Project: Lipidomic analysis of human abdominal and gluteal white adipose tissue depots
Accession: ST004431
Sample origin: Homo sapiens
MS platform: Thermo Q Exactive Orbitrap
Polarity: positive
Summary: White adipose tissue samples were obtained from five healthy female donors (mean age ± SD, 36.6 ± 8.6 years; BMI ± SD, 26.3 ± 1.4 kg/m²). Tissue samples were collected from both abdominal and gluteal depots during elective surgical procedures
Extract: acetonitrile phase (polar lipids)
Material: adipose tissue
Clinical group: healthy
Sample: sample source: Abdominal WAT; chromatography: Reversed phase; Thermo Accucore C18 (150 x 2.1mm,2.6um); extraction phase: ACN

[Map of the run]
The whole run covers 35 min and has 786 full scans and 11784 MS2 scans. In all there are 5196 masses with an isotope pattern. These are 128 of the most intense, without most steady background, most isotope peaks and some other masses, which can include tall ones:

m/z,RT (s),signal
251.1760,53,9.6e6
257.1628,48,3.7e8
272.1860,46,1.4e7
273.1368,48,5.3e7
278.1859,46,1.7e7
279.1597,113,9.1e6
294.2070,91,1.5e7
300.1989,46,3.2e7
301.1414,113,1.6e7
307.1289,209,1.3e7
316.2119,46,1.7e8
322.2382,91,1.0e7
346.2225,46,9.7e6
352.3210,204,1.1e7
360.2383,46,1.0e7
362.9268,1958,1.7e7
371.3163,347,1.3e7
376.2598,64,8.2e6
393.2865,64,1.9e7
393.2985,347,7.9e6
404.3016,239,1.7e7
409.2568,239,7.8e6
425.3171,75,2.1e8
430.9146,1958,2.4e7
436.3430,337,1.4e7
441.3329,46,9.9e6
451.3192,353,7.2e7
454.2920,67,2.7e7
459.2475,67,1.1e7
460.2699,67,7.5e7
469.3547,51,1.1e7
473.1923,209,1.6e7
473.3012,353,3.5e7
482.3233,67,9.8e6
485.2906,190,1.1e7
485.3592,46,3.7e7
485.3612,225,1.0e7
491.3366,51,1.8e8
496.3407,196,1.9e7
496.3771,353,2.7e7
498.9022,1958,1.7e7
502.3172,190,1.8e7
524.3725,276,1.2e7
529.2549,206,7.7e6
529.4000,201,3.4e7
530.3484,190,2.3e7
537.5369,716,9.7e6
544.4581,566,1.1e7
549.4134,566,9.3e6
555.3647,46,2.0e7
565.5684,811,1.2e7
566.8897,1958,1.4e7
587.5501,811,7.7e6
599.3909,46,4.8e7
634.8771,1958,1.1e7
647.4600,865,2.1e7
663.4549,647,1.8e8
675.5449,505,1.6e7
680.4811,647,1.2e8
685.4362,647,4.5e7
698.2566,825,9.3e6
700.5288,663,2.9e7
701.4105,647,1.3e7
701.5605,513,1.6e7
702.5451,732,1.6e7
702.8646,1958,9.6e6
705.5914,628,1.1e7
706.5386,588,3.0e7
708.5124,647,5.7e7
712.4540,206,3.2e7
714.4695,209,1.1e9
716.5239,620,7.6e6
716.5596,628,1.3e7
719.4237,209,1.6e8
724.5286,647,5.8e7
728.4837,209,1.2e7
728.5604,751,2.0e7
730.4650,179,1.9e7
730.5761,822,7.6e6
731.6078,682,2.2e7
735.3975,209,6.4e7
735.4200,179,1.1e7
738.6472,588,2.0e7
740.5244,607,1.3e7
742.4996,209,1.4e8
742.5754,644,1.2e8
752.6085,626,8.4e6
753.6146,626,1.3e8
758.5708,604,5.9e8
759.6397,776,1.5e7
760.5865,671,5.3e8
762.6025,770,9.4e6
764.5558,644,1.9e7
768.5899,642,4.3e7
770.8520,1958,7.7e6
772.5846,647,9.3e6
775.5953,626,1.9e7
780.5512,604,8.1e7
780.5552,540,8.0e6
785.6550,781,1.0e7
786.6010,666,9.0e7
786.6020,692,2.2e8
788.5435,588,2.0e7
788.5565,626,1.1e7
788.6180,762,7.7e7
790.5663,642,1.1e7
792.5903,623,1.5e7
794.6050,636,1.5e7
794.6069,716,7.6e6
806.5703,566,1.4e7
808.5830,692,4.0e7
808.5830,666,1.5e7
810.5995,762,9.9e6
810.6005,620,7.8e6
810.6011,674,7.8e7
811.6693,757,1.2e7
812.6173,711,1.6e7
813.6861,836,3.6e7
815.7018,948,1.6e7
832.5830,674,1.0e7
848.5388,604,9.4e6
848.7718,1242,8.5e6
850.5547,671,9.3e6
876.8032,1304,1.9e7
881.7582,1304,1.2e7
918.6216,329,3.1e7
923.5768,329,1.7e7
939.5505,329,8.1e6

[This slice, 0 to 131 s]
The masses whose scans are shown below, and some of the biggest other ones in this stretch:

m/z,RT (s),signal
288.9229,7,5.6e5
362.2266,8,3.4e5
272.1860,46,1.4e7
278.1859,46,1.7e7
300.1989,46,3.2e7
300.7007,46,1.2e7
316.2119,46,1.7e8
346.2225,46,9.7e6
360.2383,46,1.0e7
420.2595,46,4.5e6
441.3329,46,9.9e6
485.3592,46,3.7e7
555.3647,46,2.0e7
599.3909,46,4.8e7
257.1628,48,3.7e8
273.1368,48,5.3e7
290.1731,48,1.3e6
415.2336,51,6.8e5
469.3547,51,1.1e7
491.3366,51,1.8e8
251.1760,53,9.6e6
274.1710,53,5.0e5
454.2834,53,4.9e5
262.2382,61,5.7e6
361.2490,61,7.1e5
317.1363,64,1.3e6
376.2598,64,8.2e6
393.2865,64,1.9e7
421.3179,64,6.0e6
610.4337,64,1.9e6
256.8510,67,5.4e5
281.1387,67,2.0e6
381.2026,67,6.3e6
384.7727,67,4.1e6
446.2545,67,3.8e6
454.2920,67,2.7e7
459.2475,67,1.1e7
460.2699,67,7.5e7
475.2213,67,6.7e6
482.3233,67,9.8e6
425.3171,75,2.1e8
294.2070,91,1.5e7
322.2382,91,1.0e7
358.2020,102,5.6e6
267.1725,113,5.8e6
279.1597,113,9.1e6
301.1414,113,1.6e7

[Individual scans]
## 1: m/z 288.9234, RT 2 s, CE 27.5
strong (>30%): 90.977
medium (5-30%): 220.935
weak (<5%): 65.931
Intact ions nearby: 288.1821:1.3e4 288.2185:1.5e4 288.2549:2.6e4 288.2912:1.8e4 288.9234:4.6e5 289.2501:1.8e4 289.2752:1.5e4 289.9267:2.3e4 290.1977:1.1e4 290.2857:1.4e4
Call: Likely inorganic or metal-containing ion. Confidence 0.65.

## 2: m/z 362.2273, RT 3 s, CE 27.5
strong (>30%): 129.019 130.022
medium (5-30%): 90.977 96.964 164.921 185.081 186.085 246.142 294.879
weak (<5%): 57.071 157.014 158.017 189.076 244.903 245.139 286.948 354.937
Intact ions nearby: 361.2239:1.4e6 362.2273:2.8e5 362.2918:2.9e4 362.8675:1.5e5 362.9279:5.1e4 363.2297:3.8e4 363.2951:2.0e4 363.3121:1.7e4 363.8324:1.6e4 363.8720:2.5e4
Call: [M+H]+ of C18H32O7, probably Tributyl citrate, CCCCOC(=O)CC(O)(CC(=O)OCCCC)C(=O)OCCCC. The selected precursor is its M+1 isotope peak. Confidence 0.70.

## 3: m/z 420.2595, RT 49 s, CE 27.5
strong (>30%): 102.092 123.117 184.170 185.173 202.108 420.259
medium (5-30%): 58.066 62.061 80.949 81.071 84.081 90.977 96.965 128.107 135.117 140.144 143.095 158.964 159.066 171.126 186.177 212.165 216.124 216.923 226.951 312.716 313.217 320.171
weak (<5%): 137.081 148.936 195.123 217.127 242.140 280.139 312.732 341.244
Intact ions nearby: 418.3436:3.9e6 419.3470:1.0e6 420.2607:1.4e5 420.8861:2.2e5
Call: Small ions: 159.066 C7H11O4+, 140.144 C9H18N+, 135.117 C10H15+, 128.107 C7H14NO+, 123.117 C9H15+, 102.092 C5H12NO+, 84.081 C5H10N+, 81.071 C6H9+. No formula scored well. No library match.

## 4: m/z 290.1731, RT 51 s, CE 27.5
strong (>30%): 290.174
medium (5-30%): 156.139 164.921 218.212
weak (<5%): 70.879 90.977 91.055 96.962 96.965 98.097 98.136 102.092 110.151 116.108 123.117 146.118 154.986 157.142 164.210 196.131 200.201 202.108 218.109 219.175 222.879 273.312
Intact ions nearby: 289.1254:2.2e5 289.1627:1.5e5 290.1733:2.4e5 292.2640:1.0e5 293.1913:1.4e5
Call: Composition C15H25NNaO3+; not identified further. This ion alone may not settle the call.

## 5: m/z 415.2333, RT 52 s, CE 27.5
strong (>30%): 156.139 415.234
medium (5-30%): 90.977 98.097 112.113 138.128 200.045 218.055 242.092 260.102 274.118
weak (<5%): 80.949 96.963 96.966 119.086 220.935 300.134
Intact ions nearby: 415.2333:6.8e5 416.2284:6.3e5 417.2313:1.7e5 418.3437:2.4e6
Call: Small ions: 156.139 C9H18NO+, 138.128 C9H16N+, 112.113 C7H14N+, 98.097 C6H12N+. No formula scored well. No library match.

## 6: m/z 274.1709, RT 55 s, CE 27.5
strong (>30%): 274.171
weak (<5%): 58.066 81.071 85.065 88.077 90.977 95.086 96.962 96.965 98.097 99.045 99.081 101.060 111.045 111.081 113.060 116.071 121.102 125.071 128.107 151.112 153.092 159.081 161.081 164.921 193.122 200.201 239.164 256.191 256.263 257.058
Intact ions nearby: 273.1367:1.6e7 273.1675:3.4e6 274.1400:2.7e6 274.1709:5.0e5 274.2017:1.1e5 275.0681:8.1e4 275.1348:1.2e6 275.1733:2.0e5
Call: Small ions: 125.071 C6H9N2O+. No formula scored well. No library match. The spectrum may be mixed.

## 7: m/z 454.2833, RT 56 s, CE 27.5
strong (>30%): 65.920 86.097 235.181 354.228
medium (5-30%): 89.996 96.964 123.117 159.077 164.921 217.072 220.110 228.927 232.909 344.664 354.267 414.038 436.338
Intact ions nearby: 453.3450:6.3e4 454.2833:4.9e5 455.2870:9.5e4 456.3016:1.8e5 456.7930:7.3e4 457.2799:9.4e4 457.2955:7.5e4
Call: Small ions: 159.077 C6H11N2O3+, 123.117 C9H15+, 86.097 C5H12N+. No formula scored well. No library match.

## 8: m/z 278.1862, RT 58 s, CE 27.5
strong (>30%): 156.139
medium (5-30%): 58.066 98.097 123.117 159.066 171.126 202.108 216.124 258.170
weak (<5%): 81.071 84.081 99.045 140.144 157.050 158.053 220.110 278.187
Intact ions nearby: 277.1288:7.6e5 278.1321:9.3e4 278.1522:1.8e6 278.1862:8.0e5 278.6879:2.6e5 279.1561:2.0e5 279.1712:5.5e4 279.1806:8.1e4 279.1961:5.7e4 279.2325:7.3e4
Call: Small ions: 156.139 C9H18NO+, 123.117 C9H15+, 98.097 C6H12N+. No formula scored well. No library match. The spectrum may be mixed.

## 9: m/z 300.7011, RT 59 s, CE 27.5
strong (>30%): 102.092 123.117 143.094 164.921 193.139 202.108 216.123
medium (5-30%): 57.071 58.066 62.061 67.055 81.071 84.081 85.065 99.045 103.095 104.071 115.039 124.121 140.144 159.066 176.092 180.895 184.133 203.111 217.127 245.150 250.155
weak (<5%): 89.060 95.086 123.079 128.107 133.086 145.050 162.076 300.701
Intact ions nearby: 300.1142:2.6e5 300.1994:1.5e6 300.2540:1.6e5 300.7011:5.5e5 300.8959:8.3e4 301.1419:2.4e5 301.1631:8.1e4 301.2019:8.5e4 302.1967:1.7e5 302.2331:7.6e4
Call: Small ions: 99.045 C5H7O2+, 85.065 C5H9O+, 84.081 C5H10N+, 81.071 C6H9+. No formula scored well. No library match. The spectrum may be mixed.

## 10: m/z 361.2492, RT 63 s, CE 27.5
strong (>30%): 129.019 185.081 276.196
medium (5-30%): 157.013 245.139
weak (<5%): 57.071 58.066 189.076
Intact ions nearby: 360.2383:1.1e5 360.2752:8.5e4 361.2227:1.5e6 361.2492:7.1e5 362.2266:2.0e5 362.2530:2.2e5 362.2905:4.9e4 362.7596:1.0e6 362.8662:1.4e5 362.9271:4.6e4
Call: Best ion formula, uncertain: C21H33N2O3+. This ion alone may not settle the call. Much of the strong signal is not assigned to this ion. The spectrum may be mixed.

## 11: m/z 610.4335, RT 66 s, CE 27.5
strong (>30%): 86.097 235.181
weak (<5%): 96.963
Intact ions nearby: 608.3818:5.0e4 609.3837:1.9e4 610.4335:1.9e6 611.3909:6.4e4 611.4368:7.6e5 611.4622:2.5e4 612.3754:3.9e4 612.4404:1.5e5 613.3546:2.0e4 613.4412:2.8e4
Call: Small ions: 86.097 C5H12N+. No formula scored well. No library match.

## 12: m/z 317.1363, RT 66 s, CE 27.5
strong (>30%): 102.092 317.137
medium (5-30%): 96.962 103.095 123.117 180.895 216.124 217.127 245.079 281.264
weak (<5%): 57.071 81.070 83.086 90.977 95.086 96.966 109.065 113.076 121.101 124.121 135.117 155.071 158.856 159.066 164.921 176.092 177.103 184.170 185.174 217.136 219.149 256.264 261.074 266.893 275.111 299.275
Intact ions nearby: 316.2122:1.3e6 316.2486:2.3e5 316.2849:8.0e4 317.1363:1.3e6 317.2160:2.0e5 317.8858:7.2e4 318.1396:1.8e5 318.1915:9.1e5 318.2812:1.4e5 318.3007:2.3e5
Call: Small ions: 159.066 C7H11O4+, 123.117 C9H15+, 121.101 C9H13+, 109.065 C7H9O+, 102.092 C5H12NO+, 95.086 C7H11+, 83.086 C6H11+, 81.070 C6H9+. No formula scored well. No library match.

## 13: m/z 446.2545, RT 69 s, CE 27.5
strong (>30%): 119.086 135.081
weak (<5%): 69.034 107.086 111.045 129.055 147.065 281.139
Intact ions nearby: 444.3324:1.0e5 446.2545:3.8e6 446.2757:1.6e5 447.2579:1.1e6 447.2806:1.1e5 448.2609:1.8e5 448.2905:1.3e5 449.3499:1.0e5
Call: Composition C25H36NO6+; not identified further. Confidence 1.00.
Fragment ions:
  135.081 = C9H11O+
  129.055 = C6H9O3+
  119.086 = C9H11+
  69.034 = C4H5O+

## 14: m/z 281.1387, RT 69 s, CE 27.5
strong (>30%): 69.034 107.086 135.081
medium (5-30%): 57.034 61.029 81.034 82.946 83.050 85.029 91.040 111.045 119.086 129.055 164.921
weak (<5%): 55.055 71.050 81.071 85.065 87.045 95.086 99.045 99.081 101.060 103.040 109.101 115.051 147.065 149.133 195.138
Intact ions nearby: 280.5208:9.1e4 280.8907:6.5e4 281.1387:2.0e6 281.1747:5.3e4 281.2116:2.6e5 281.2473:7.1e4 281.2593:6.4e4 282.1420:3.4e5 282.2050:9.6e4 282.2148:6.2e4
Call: Composition C15H21O5+; not identified further. Confidence 1.00.
Fragment ions:
  147.065 = C6H11O4+
  135.081 = C9H11O+
  129.055 = C6H9O3+
  119.086 = C9H11+
  111.045 = C6H7O2+
  107.086 = C8H11+
  99.081 = C6H11O+
  99.045 = C5H7O2+
  91.040 = C3H7O3+
  85.029 = C4H5O2+
  83.050 = C5H7O+
  81.034 = C5H5O+
  69.034 = C4H5O+
  61.029 = C2H5O2+
  57.034 = C3H5O+
Ranked candidates for C15H22O6 [M+H-H2O]+:
  Cc1ccc(C2OC(CO)C(O)C(C(O)CO)O2)cc1C (0.27)
  Cc1ccc(C2OCC(O)C(C(O)C(O)CO)O2)cc1C (0.09)
  Cc1ccc(C2OCC(O)C(C(O)C(O)CO)O2)c(C)c1 (0.07)
  not listed (0.57)

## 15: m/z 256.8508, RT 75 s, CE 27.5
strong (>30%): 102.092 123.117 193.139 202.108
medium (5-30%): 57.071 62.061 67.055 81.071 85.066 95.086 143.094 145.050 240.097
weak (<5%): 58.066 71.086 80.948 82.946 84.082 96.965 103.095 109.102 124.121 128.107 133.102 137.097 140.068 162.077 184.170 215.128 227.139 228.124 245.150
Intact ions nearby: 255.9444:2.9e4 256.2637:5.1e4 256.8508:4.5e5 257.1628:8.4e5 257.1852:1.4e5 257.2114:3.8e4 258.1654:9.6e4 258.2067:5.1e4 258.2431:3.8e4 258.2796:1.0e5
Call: No formula scored well. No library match. The spectrum may be mixed.

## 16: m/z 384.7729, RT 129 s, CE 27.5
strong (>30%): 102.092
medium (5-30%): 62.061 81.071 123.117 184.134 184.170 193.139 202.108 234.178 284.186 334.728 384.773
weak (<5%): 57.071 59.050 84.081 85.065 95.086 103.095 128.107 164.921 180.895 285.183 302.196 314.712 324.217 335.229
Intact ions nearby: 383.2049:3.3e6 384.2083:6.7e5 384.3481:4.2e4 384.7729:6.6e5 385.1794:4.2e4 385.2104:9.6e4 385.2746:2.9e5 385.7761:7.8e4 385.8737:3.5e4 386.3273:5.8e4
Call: Small ions: 123.117 C9H15+, 102.092 C5H12NO+, 81.071 C6H9+. No formula scored well. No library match.

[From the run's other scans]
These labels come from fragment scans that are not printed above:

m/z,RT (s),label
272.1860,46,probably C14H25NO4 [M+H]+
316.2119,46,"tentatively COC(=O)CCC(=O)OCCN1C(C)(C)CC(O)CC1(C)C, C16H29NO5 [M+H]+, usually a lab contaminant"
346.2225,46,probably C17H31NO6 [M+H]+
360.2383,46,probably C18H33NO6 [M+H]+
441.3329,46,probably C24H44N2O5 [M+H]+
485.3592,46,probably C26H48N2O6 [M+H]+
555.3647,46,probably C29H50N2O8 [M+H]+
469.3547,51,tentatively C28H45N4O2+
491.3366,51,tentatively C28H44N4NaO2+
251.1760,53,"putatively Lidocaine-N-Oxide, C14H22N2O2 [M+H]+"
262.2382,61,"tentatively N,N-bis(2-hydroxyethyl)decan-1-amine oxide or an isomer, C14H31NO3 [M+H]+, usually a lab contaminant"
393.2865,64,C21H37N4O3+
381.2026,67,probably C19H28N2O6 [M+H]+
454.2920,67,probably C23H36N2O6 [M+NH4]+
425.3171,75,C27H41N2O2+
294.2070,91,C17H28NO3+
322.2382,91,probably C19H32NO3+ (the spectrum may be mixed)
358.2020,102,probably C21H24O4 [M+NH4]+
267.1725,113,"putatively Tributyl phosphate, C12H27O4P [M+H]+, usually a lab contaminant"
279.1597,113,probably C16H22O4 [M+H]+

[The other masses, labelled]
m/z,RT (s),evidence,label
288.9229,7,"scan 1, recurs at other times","probably an inorganic or metal-containing ion (perhaps background, or a peak's tail)"
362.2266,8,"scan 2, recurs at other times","perhaps an isotope peak of C18H33O7+ (perhaps background, or a peak's tail)"
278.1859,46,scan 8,unassigned
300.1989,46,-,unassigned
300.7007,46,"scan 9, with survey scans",probably an isotope peak of 300.1989
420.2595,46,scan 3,unassigned
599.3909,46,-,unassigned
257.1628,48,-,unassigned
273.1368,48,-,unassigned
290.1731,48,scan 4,probably C15H25NNaO3+
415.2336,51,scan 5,unassigned
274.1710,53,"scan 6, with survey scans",probably an isotope peak of 273.1676
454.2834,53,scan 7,unassigned
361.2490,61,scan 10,tentatively C21H33N2O3+ (the spectrum may be mixed)
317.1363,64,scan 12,unassigned
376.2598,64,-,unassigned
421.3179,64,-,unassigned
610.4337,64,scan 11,unassigned
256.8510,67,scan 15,unassigned
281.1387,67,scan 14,C15H21O5+
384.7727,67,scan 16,unassigned
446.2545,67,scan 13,C25H36NO6+
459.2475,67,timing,probably [M+Na]+ of the molecule that gives 454.2920 (C23H36N2O6)
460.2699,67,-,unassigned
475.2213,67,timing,probably [M+K]+ of the molecule that gives 454.2920 (C23H36N2O6)
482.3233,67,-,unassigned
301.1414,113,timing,probably [M+Na]+ of the molecule that gives 279.1597 (C16H22O4)

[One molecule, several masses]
- At 67 s, 3 masses probably come from one molecule, C23H36N2O6: 454.2920 [M+NH4]+, 459.2475 [M+Na]+ and 475.2213 [M+K]+.
- At 113 s, 2 masses probably come from one molecule, C16H22O4: 279.1597 [M+H]+ and 301.1414 [M+Na]+.